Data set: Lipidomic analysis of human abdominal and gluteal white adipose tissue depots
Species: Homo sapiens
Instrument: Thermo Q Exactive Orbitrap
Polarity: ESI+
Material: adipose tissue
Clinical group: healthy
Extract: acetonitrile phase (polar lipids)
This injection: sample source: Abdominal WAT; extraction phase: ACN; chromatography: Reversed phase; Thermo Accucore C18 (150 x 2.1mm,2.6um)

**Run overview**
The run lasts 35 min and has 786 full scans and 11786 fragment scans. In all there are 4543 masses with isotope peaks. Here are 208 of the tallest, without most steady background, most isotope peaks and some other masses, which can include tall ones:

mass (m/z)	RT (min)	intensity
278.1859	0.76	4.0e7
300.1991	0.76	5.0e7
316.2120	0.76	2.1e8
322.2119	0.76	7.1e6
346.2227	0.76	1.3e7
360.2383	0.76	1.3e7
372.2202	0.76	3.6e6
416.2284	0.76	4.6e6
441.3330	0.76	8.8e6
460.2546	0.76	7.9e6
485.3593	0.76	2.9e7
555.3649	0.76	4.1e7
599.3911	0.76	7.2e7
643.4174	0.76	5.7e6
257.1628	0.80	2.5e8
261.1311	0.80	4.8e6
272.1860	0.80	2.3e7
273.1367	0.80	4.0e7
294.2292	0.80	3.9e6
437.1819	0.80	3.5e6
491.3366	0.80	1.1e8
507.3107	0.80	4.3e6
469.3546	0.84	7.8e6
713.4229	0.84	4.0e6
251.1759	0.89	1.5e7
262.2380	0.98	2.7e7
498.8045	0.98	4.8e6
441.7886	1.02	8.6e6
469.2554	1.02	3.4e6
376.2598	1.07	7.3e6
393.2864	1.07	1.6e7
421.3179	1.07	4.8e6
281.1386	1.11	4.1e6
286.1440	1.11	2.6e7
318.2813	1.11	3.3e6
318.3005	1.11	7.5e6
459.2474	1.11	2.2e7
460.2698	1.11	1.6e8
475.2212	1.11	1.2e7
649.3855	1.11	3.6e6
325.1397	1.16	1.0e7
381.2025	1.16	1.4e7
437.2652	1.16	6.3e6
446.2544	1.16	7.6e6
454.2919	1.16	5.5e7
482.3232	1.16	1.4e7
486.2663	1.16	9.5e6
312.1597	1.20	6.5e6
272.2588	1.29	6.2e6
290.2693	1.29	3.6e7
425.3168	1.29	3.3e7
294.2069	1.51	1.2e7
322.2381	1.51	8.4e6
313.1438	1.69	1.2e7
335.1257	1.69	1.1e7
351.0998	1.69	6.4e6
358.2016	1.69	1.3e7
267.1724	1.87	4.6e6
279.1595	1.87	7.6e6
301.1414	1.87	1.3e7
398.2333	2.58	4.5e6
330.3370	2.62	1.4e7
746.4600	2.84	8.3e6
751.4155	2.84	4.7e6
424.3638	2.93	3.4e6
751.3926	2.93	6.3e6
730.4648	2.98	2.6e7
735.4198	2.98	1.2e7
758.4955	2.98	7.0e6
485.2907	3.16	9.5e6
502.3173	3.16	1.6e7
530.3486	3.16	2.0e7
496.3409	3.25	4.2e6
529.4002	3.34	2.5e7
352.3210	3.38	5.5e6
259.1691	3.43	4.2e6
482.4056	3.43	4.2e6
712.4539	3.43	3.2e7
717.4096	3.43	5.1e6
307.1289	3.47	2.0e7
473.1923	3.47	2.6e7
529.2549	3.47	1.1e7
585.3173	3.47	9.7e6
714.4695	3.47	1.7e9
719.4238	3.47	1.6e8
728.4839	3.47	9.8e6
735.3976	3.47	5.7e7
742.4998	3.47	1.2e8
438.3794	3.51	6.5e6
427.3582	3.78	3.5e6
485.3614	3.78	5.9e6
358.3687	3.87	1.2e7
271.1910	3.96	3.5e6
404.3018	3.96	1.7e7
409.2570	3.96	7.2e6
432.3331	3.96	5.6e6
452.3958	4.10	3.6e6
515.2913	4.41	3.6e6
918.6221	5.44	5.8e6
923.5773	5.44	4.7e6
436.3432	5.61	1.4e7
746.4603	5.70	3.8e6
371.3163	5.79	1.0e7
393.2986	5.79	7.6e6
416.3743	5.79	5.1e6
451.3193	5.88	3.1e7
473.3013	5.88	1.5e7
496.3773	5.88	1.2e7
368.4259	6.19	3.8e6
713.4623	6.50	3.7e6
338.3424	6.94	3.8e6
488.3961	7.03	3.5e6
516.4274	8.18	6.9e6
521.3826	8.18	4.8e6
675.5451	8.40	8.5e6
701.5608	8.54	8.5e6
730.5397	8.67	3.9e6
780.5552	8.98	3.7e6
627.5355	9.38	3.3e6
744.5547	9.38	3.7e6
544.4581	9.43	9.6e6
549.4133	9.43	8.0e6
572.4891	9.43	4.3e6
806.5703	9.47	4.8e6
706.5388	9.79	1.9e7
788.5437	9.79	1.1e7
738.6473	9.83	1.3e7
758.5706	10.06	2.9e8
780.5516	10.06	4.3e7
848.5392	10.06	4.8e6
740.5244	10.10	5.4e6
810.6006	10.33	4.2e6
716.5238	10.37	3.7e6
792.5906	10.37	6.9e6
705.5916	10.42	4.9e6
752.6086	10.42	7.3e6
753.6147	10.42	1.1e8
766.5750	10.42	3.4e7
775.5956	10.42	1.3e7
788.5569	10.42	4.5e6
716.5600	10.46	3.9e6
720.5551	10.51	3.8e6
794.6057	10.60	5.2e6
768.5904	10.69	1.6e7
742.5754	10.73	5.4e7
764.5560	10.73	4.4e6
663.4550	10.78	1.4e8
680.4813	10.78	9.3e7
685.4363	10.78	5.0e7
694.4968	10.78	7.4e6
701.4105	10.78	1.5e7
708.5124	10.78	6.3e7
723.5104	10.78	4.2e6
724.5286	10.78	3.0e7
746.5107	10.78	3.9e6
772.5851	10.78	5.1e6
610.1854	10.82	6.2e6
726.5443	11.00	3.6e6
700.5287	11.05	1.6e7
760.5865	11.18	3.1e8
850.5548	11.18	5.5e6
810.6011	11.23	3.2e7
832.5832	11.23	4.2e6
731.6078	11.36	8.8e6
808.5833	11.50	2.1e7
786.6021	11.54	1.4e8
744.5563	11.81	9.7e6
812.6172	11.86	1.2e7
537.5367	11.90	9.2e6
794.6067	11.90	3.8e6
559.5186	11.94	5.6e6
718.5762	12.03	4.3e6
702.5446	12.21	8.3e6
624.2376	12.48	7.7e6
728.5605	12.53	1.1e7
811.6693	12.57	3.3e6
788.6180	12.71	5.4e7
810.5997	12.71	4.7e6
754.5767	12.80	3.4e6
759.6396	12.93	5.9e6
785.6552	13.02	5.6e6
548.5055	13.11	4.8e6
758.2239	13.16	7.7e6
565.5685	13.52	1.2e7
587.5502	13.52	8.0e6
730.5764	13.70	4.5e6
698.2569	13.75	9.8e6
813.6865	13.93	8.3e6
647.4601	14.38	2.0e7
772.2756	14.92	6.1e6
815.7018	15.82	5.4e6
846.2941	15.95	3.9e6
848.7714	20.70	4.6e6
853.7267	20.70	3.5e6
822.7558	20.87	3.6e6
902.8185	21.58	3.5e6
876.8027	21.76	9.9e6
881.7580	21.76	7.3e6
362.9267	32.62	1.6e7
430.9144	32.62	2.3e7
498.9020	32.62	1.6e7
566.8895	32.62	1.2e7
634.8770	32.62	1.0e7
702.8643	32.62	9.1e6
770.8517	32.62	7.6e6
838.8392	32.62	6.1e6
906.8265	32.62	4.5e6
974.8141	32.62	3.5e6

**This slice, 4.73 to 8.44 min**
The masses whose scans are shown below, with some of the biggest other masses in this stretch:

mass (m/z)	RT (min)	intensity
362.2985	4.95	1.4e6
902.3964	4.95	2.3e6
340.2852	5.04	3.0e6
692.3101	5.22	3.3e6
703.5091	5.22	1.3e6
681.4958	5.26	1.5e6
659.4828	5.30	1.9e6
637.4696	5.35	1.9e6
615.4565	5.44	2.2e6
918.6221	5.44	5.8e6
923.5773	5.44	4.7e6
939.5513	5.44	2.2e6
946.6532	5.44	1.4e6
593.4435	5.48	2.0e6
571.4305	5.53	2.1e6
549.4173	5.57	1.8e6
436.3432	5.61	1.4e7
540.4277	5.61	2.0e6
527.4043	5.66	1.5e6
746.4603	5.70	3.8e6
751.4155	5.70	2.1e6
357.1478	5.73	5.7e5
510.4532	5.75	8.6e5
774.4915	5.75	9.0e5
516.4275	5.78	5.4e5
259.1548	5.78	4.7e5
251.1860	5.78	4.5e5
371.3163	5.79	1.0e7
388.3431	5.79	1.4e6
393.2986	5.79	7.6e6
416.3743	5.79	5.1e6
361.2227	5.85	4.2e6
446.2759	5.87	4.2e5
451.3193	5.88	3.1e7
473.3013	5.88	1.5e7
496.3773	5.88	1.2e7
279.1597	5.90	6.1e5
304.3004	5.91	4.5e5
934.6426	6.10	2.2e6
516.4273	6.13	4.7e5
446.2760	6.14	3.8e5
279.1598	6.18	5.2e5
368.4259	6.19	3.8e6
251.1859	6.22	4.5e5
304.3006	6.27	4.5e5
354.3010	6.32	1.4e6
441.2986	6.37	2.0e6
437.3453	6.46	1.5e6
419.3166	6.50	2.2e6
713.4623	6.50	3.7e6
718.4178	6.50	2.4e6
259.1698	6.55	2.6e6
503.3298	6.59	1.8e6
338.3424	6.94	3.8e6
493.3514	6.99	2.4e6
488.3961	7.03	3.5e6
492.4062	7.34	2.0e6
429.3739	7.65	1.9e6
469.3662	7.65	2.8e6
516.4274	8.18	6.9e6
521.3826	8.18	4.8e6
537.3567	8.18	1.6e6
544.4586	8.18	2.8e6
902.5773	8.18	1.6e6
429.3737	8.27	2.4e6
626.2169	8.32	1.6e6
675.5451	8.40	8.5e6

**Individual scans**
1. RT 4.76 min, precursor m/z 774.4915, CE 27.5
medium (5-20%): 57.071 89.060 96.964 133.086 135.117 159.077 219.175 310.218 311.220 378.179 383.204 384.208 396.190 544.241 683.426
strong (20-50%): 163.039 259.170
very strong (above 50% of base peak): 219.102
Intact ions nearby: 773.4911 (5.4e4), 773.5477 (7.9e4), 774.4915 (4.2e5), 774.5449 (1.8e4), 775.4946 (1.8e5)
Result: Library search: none. No confident formula. Low-mass fragments fit 159.077 C6H11N2O3+, 135.117 C10H15+, 133.086 C6H13O3+, 89.060 C4H9O2+.

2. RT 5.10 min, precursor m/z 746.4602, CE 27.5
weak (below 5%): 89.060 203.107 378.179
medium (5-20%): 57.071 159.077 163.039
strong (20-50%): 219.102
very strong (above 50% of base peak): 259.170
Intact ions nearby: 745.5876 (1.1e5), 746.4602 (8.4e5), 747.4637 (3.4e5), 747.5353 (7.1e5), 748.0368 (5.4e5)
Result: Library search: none. Tentative formulas, best first: C40H64N3O10+, score 0.14. Low-mass fragments fit 159.077 C6H11N2O3+.

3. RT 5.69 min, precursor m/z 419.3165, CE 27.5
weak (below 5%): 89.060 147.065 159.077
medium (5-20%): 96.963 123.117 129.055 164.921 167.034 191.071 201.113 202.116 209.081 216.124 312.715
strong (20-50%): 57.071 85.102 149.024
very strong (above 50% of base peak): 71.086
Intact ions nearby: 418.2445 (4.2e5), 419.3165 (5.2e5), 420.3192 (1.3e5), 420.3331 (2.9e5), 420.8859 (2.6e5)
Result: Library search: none. No confident formula. Low-mass fragments fit 129.055 C6H9O3+, 123.117 C9H15+, 85.102 C6H13+.

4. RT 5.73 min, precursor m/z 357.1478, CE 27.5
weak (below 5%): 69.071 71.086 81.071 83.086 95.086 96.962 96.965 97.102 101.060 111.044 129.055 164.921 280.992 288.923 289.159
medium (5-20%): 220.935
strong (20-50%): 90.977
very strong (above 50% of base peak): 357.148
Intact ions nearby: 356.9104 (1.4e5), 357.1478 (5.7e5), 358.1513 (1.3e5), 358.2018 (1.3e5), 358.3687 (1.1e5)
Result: The ion is C24H21O3+. May be an in-source fragment.

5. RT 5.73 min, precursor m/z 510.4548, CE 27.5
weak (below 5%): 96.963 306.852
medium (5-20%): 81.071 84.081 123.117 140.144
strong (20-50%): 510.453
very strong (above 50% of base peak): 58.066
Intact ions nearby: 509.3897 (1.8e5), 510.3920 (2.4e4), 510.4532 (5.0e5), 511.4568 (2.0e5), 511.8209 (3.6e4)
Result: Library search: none. No confident formula. Low-mass fragments fit 140.144 C9H18N+, 123.117 C9H15+, 84.081 C5H10N+, 81.071 C6H9+.

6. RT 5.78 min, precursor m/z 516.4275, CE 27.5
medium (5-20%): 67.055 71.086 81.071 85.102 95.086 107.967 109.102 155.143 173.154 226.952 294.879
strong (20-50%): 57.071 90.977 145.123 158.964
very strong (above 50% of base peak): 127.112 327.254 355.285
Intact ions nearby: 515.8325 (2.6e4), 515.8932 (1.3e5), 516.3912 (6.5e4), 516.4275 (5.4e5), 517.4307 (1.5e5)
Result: Ion C29H58NO6+, likely [M+NH4]+ of C29H54O6; structure open. Likely class: Glycerolipids.
Fragment ions:
  57.071 C4H9+
  67.055 C5H7+
  71.086 C5H11+
  81.071 C6H9+
  85.102 C6H13+
  95.086 C7H11+
  109.102 C8H13+
  127.112 C8H15O+
  145.123 C8H17O2+
  155.143 C10H19O+
  173.154 C10H21O2+
  327.254 C19H35O4+
  355.285 C21H39O4+

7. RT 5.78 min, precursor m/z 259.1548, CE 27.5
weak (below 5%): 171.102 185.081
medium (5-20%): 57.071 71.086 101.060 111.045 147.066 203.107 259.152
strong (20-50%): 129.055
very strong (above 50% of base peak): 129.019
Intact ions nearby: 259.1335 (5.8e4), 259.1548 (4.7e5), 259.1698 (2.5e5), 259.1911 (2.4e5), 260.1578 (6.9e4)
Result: Ion C13H23O5+, likely [M+H]+ of C13H22O5; structure open. Likely class: Keto acids and derivatives.
Possible structures for C13H22O5 [M+H]+ (probability):
  bis(2-methylpropyl) 3-oxopentanedioate, CC(C)COC(=O)CC(=O)CC(=O)OCC(C)C (9%)
  dibutyl 3-oxopentanedioate, CCCCOC(=O)CC(=O)CC(=O)OCCCC (8%)
  dibutyl 2-acetylpropanedioate, CCCCOC(=O)C(C(C)=O)C(=O)OCCCC (6%)
  bis(2-methylpropyl) 2-acetylpropanedioate, CC(=O)C(C(=O)OCC(C)C)C(=O)OCC(C)C (5%)
  other (72%)
Fragment ions:
  57.071 C4H9+
  71.086 C5H11+
  101.060 C5H9O2+
  111.045 C6H7O2+
  129.019 C5H5O4+
  129.055 C6H9O3+
  147.066 C6H11O4+
  171.102 C9H15O3+
  259.152 C13H23O5+ (precursor)

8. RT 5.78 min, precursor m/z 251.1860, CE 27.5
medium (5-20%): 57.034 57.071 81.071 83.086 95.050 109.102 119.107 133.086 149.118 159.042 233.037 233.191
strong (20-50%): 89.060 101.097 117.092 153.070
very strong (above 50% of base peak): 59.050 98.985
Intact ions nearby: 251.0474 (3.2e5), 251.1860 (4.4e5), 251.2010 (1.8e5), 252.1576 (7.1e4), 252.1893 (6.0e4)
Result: Ion C12H27O5+, likely [M+H]+ of C12H26O5; structure open.
Fragment ions:
  57.034 C3H5O+
  57.071 C4H9+
  59.050 C3H7O+
  81.071 C6H9+
  83.086 C6H11+
  89.060 C4H9O2+
  95.050 C6H7O+
  101.097 C6H13O+
  109.102 C8H13+
  117.092 C6H13O2+
  119.107 C6H15O2+
  133.086 C6H13O3+
  149.118 C7H17O3+

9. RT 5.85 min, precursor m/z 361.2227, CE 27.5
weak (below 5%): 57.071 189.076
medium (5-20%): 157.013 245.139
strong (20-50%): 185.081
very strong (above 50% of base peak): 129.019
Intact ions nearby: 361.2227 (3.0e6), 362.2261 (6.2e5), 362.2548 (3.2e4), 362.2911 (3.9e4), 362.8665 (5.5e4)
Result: [M+H]+ of Tributyl citrate (C18H32O7); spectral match. CCCCOC(=O)CC(O)(CC(=O)OCCCC)C(=O)OCCCC. Belongs to Carboxylic acids and derivatives.
Fragment ions:
  57.071 C4H9+ (*CCCC)
  129.019 C5H5O4+
  157.013 C6H5O5+
  185.081 C9H13O4+

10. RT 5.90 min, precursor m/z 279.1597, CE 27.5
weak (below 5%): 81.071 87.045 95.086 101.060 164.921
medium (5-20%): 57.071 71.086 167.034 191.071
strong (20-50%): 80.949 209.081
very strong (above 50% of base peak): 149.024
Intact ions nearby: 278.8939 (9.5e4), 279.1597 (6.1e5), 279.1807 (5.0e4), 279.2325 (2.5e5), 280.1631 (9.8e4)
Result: Ion C16H23O4+, likely [M+H]+ of C16H22O4; structure open. Likely class: Benzene and substituted derivatives.
Possible structures for C16H22O4 [M+H]+ (probability):
  2-O-pentan-2-yl 1-O-propyl benzene-1,2-dicarboxylate, CCCOC(=O)c1ccccc1C(=O)OC(C)CCC (6%)
  Dibutyl phthalate, CCCCOC(=O)c1ccccc1C(=O)OCCCC (4%)
  Diisobutyl phthalate, CC(C)COC(=O)c1ccccc1C(=O)OCC(C)C (3%)
  other (87%)
Fragment ions:
  57.071 C4H9+
  71.086 C5H11+
  101.060 C5H9O2+
  149.024 C8H5O3+
  167.034 C8H7O4+
  191.071 C11H11O3+
  209.081 C11H13O4+

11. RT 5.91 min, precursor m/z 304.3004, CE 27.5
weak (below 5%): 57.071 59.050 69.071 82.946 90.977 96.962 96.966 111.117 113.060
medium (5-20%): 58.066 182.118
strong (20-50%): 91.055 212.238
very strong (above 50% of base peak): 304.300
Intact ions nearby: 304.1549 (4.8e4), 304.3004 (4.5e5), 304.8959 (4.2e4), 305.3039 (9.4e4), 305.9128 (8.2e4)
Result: Benzododecinium, CCCCCCCCCCCC[N+](C)(C)Cc1ccccc1 or a close isomer (C21H38N, [M]+). Likely class: Benzene and substituted derivatives.
Fragment ions:
  58.066 C3H8N+
  91.055 C7H7+
  111.117 C8H15+
  212.238 C14H30N+
  304.300 C21H38N+ (precursor)

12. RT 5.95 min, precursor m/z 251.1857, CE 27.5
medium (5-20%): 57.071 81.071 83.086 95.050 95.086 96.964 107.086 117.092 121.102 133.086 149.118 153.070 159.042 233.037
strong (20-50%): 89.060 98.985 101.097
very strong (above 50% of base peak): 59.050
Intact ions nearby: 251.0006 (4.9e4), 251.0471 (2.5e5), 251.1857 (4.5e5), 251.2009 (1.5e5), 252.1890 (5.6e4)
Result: Ion C12H27O5+, likely [M+H]+ of C12H26O5; structure open.
Fragment ions:
  57.071 C4H9+
  59.050 C3H7O+
  81.071 C6H9+
  83.086 C6H11+
  89.060 C4H9O2+
  95.050 C6H7O+
  95.086 C7H11+
  101.097 C6H13O+
  107.086 C8H11+
  117.092 C6H13O2+
  121.102 C9H13+
  133.086 C6H13O3+
  149.118 C7H17O3+

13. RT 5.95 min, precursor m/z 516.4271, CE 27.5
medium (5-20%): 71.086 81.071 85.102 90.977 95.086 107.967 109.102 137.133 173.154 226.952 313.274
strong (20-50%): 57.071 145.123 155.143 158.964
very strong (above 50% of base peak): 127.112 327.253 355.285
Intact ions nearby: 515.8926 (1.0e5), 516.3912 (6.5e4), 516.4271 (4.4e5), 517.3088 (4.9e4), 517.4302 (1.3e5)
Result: Ion C29H58NO6+, likely [M+NH4]+ of C29H54O6; structure open.
Fragment ions:
  57.071 C4H9+
  71.086 C5H11+
  81.071 C6H9+
  85.102 C6H13+
  95.086 C7H11+
  109.102 C8H13+
  127.112 C8H15O+
  137.133 C10H17+
  145.123 C8H17O2+
  155.143 C10H19O+
  173.154 C10H21O2+
  313.274 C19H37O3+
  327.253 C19H35O4+
  355.285 C21H39O4+

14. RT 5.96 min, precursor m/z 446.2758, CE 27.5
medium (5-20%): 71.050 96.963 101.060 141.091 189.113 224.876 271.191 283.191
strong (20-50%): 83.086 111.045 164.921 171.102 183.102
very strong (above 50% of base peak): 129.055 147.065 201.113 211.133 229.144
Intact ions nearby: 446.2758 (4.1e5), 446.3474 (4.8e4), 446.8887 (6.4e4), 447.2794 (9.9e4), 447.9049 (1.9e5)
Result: Ion C22H40NO8+, likely [M+NH4]+ of C22H36O8; structure open.
Possible structures for C22H36O8 [M+NH4]+ (probability):
  O=C1CCCCC(=O)OCCCCOC(=O)CCCCC(=O)OCCCCCCO1 (in silico) (9%)
  CC1(C)COC(=O)CCCCC(=O)OCC(C)(C)COC(=O)CCCCC(=O)OC1 (4%)
  O=C1CCCCCCC(=O)OCCCCOC(=O)CCCCC(=O)OCCCCO1 (in silico) (3%)
  other (84%)
Fragment ions:
  71.050 C4H7O+
  83.086 C6H11+
  101.060 C5H9O2+
  111.045 C6H7O2+
  129.055 C6H9O3+
  141.091 C8H13O2+
  147.065 C6H11O4+
  171.102 C9H15O3+
  183.102 C10H15O3+
  189.113 C9H17O4+
  201.113 C10H17O4+
  211.133 C12H19O3+
  229.144 C12H21O4+
  271.191 C15H27O4+
  283.191 C16H27O4+

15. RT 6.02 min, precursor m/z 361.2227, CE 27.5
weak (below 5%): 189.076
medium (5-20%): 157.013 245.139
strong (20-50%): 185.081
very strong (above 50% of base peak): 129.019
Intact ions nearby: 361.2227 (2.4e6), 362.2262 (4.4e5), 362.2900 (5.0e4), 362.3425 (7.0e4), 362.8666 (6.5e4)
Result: Level 2: Tributyl citrate | C18H32O7 | [M+H]+ | CCCCOC(=O)CC(O)(CC(=O)OCCCC)C(=O)OCCCC. (Carboxylic acids and derivatives).
Fragment ions:
  129.019 C5H5O4+
  157.013 C6H5O5+
  185.081 C9H13O4+

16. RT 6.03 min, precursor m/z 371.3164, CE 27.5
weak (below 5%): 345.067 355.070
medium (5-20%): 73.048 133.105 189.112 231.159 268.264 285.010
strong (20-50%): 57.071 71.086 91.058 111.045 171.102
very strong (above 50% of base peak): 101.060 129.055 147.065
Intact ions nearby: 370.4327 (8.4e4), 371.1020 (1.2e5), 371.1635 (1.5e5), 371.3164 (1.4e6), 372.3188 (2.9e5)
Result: C22H42O4, [M+H]+: Di(2-ethylhexyl) adipate or an isomer (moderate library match). CCCCC(CC)COC(=O)CCCCC(=O)OCC(CC)CCCC. Class: Lipids and lipid-like molecules > Fatty Acyls.
Fragment ions:
  57.071 C4H9+
  71.086 C5H11+
  101.060 C5H9O2+
  111.045 C6H7O2+
  129.055 C6H9O3+
  147.065 C6H11O4+

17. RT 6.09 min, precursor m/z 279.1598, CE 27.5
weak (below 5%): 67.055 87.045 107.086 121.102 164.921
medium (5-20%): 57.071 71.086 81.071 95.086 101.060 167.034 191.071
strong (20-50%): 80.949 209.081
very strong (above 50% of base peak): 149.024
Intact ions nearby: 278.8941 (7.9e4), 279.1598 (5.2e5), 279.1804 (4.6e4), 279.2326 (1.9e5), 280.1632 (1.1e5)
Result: Ion C16H23O4+, likely [M+H]+ of C16H22O4; structure open. Likely class: Benzene and substituted derivatives.
Possible structures for C16H22O4 [M+H]+ (probability):
  2-O-pentan-2-yl 1-O-propyl benzene-1,2-dicarboxylate, CCCOC(=O)c1ccccc1C(=O)OC(C)CCC (6%)
  Dibutyl phthalate, CCCCOC(=O)c1ccccc1C(=O)OCCCC (4%)
  Diisobutyl phthalate, CC(C)COC(=O)c1ccccc1C(=O)OCC(C)C (3%)
  other (87%)
Fragment ions:
  57.071 C4H9+
  71.086 C5H11+
  81.071 C6H9+
  87.045 C4H7O2+
  95.086 C7H11+
  101.060 C5H9O2+
  107.086 C8H11+
  149.024 C8H5O3+
  167.034 C8H7O4+
  191.071 C11H11O3+
  209.081 C11H13O4+

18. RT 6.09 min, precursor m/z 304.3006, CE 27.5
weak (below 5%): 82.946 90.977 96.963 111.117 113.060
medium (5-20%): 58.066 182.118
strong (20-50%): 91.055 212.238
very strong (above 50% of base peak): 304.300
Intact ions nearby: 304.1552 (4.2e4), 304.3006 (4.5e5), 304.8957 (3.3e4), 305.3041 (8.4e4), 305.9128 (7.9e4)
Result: Benzododecinium, CCCCCCCCCCCC[N+](C)(C)Cc1ccccc1 or a close isomer (C21H38N, [M]+). Likely class: Benzene and substituted derivatives.
Fragment ions:
  58.066 C3H8N+
  91.055 C7H7+
  111.117 C8H15+
  212.238 C14H30N+
  304.300 C21H38N+ (precursor)

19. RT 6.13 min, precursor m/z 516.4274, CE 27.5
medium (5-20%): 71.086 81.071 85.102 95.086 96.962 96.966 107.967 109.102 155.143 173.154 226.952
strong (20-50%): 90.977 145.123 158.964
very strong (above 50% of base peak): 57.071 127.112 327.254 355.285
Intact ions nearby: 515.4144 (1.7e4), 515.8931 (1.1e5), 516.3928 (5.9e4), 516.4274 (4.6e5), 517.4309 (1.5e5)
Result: Ion C29H58NO6+, likely [M+NH4]+ of C29H54O6; structure open. Likely class: Glycerolipids.
Fragment ions:
  57.071 C4H9+
  71.086 C5H11+
  81.071 C6H9+
  85.102 C6H13+
  95.086 C7H11+
  109.102 C8H13+
  127.112 C8H15O+
  145.123 C8H17O2+
  155.143 C10H19O+
  173.154 C10H21O2+
  327.254 C19H35O4+
  355.285 C21H39O4+

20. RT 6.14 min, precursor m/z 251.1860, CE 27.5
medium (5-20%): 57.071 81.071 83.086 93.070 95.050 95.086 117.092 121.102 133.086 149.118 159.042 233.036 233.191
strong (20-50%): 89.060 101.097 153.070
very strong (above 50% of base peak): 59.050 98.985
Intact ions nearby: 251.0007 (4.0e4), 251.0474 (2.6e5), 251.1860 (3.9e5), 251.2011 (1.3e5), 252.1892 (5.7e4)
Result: Ion C12H27O5+, likely [M+H]+ of C12H26O5; structure open.
Fragment ions:
  57.071 C4H9+
  59.050 C3H7O+
  81.071 C6H9+
  83.086 C6H11+
  89.060 C4H9O2+
  93.070 C7H9+
  95.050 C6H7O+
  95.086 C7H11+
  101.097 C6H13O+
  117.092 C6H13O2+
  121.102 C9H13+
  133.086 C6H13O3+
  149.118 C7H17O3+

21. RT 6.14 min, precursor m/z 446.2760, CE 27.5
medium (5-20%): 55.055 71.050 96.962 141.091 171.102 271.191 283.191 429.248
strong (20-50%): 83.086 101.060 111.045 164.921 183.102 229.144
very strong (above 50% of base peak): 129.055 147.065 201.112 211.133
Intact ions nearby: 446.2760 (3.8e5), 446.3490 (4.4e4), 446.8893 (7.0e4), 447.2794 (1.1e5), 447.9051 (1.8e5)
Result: Ion C22H40NO8+, likely [M+NH4]+ of C22H36O8; structure open.
Possible structures for C22H36O8 [M+NH4]+ (probability):
  O=C1CCCCC(=O)OCCCCOC(=O)CCCCC(=O)OCCCCCCO1 (in silico) (9%)
  CC1(C)COC(=O)CCCCC(=O)OCC(C)(C)COC(=O)CCCCC(=O)OC1 (4%)
  O=C1CCCCCCC(=O)OCCCCOC(=O)CCCCC(=O)OCCCCO1 (in silico) (3%)
  other (84%)
Fragment ions:
  55.055 C4H7+
  71.050 C4H7O+
  83.086 C6H11+
  101.060 C5H9O2+
  111.045 C6H7O2+
  129.055 C6H9O3+
  141.091 C8H13O2+
  147.065 C6H11O4+
  171.102 C9H15O3+
  183.102 C10H15O3+
  201.112 C10H17O4+
  211.133 C12H19O3+
  229.144 C12H21O4+
  271.191 C15H27O4+
  283.191 C16H27O4+

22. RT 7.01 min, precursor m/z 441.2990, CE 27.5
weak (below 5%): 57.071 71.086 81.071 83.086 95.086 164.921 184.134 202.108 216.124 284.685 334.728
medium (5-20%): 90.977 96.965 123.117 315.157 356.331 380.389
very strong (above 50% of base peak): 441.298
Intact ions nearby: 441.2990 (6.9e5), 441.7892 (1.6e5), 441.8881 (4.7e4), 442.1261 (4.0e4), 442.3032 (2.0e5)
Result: The ion is C26H42NaO4+.

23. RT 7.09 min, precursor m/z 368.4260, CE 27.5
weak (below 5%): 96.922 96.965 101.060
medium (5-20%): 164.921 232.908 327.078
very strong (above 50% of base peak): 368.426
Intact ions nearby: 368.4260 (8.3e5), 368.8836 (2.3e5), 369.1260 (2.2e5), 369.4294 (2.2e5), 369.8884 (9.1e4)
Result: Ion formula probably C25H54N+.

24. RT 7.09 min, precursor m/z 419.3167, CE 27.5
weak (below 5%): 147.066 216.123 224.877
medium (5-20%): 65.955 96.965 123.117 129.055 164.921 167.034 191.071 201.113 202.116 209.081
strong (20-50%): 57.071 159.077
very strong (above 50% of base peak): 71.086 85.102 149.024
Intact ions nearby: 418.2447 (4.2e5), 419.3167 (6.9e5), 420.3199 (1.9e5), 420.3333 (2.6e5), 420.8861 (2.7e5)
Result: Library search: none. No confident formula. Low-mass fragments fit 159.077 C6H11N2O3+, 129.055 C6H9O3+, 123.117 C9H15+, 85.102 C6H13+.

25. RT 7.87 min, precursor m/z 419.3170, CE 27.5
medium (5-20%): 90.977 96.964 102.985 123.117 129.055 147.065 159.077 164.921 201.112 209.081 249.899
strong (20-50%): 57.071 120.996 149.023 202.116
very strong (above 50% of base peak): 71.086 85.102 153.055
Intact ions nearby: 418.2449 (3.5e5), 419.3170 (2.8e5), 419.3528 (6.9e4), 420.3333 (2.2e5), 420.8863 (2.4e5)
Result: Ion C26H43O4+, likely [M+H]+ of C26H42O4; structure open. A better scan would help confirm this.
Possible structures for C26H42O4 [M+H]+ (probability):
  Maxacalcitol, C=C1C(=CC=C2CCCC3(C)C2CCC3C(C)OCCC(C)(C)O)CC(O)CC1O (32%)
  Diisononyl phthalate, CC(C)CCCCCCOC(=O)c1ccccc1C(=O)OCCCCCCC(C)C (9%)
  Octyl decyl phthalate, CCCCCCCCCCOC(=O)c1ccccc1C(=O)OCCCCCCCC (7%)
  bis(4,5-dimethylheptyl) benzene-1,2-dicarboxylate, CCC(C)C(C)CCCOC(=O)c1ccccc1C(=O)OCCCC(C)C(C)CC (3%)
  other (49%)
Fragment ions:
  57.071 C4H9+
  71.086 C5H11+
  85.102 C6H13+
  123.117 C9H15+
  129.055 C6H9O3+
  147.065 C6H11O4+
  149.023 C8H5O3+
  153.055 C8H9O3+
  201.112 C10H17O4+
  209.081 C11H13O4+

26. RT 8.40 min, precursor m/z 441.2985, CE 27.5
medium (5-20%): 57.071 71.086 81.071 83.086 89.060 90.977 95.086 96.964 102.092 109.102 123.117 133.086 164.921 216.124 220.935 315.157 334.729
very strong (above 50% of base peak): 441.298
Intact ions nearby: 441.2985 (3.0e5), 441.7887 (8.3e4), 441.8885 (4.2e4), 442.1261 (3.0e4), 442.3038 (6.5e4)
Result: Tentatively Diisononyl phthalate, CC(C)CCCCCCOC(=O)c1ccccc1C(=O)OCCCCCCC(C)C or a related isomer (C26H42O4, [M+Na]+). Likely class: Benzene and substituted derivatives. This ion alone may not settle the call.
Fragment ions:
  57.071 C4H9+
  71.086 C5H11+
  81.071 C6H9+
  83.086 C6H11+
  95.086 C7H11+
  109.102 C8H13+
  123.117 C9H15+
  315.157 C17H24NaO4+
  441.298 C26H42NaO4+ (precursor)

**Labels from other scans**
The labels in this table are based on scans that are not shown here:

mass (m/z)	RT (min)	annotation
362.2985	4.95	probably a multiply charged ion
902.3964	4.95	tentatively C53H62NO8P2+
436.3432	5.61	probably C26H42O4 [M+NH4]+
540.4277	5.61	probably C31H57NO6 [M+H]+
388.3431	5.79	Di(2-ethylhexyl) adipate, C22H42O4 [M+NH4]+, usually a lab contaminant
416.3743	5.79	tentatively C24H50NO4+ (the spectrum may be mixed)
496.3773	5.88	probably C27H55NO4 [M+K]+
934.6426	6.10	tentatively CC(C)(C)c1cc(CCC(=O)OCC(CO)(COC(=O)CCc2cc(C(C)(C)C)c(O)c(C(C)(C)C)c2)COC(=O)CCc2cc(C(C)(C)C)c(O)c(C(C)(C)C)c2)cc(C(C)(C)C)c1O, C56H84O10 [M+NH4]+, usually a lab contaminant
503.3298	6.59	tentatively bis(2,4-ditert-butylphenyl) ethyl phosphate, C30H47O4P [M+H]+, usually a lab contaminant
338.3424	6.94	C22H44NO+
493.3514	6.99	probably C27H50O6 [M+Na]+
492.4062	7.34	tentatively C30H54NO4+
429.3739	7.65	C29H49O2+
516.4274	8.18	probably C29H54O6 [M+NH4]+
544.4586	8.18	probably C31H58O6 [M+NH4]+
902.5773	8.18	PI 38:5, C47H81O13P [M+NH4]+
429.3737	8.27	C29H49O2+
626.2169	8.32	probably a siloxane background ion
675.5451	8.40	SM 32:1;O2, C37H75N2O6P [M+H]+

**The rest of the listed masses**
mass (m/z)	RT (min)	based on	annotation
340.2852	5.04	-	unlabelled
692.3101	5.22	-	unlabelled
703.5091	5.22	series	likely a PEG-type polymer or detergent, in a series 44.026 Da apart in neutral mass
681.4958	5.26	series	likely a PEG-type polymer or detergent, in a series 44.026 Da apart in neutral mass
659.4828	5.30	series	likely a PEG-type polymer or detergent, in a series 44.026 Da apart in neutral mass
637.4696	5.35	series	likely a PEG-type polymer or detergent, in a series 44.026 Da apart in neutral mass
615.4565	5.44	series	likely a PEG-type polymer or detergent, in a series 44.026 Da apart in neutral mass
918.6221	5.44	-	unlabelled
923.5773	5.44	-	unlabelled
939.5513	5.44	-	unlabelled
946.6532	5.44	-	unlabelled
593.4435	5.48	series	likely a PEG-type polymer or detergent, in a series 44.026 Da apart in neutral mass
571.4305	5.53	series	likely a PEG-type polymer or detergent, in a series 44.026 Da apart in neutral mass
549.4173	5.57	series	likely a PEG-type polymer or detergent, in a series 44.026 Da apart in neutral mass
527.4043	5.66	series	likely a PEG-type polymer or detergent, in a series 44.026 Da apart in neutral mass
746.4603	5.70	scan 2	unlabelled
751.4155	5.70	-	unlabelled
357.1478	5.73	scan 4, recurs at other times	probably C24H21O3+ (perhaps background, or a peak's tail)
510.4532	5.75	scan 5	unlabelled
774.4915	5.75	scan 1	unlabelled
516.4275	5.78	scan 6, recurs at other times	probably C29H54O6 [M+NH4]+ (perhaps background, or a peak's tail)
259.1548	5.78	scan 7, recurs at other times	probably C13H22O5 [M+H]+ (perhaps background, or a peak's tail)
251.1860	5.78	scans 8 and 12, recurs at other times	probably C12H26O5 [M+H]+ (perhaps background, or a peak's tail)
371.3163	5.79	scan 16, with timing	probably [M+H]+ of the molecule that gives 388.3431 (Di(2-ethylhexyl) adipate), usually a lab contaminant
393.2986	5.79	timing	probably [M+Na]+ of the molecule that gives 388.3431 (Di(2-ethylhexyl) adipate), usually a lab contaminant
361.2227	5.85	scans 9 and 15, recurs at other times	putatively Tributyl citrate, C18H32O7 [M+H]+, usually a lab contaminant (perhaps background, or a peak's tail)
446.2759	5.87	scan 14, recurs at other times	probably C22H36O8 [M+NH4]+ (perhaps background, or a peak's tail)
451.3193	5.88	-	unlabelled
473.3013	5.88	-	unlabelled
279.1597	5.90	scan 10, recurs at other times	probably C16H22O4 [M+H]+ (perhaps background, or a peak's tail)
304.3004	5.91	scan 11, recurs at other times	Benzododecinium or an isomer, C21H38N [M]+, usually a lab contaminant (perhaps background, or a peak's tail)
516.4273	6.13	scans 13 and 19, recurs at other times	probably C29H54O6 [M+NH4]+ (perhaps background, or a peak's tail)
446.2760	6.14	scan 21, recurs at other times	probably C22H36O8 [M+NH4]+ (perhaps background, or a peak's tail)
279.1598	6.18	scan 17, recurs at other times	probably C16H22O4 [M+H]+ (perhaps background, or a peak's tail)
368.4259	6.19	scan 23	tentatively C25H54N+
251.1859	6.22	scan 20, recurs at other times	probably C12H26O5 [M+H]+ (perhaps background, or a peak's tail)
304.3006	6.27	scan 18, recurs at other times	Benzododecinium or an isomer, C21H38N [M]+, usually a lab contaminant (perhaps background, or a peak's tail)
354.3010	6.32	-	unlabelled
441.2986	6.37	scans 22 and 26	tentatively Diisononyl phthalate or an isomer, C26H42O4 [M+Na]+, usually a lab contaminant
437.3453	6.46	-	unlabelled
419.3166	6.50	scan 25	probably C26H42O4 [M+H]+
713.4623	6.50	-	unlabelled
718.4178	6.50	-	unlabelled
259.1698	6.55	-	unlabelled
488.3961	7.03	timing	probably [M+NH4]+ of the molecule that gives 493.3514 (C27H50O6)
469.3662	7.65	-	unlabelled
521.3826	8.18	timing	probably [M+Na]+ of the molecule that gives 516.4274 (C29H54O6)
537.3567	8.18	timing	probably [M+K]+ of the molecule that gives 516.4274 (C29H54O6)

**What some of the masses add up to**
- At 5.79 min, 3 masses probably come from one molecule, Di(2-ethylhexyl) adipate (C22H42O4), usually a lab contaminant: 388.3431 [M+NH4]+, 371.3163 [M+H]+ and 393.2986 [M+Na]+.
- At 6.99 min, 2 masses probably come from one molecule, C27H50O6: 493.3514 [M+Na]+ and 488.3961 [M+NH4]+.
- At 8.18 min, 3 masses probably come from one molecule, C29H54O6: 516.4274 [M+NH4]+, 521.3826 [M+Na]+ and 537.3567 [M+K]+.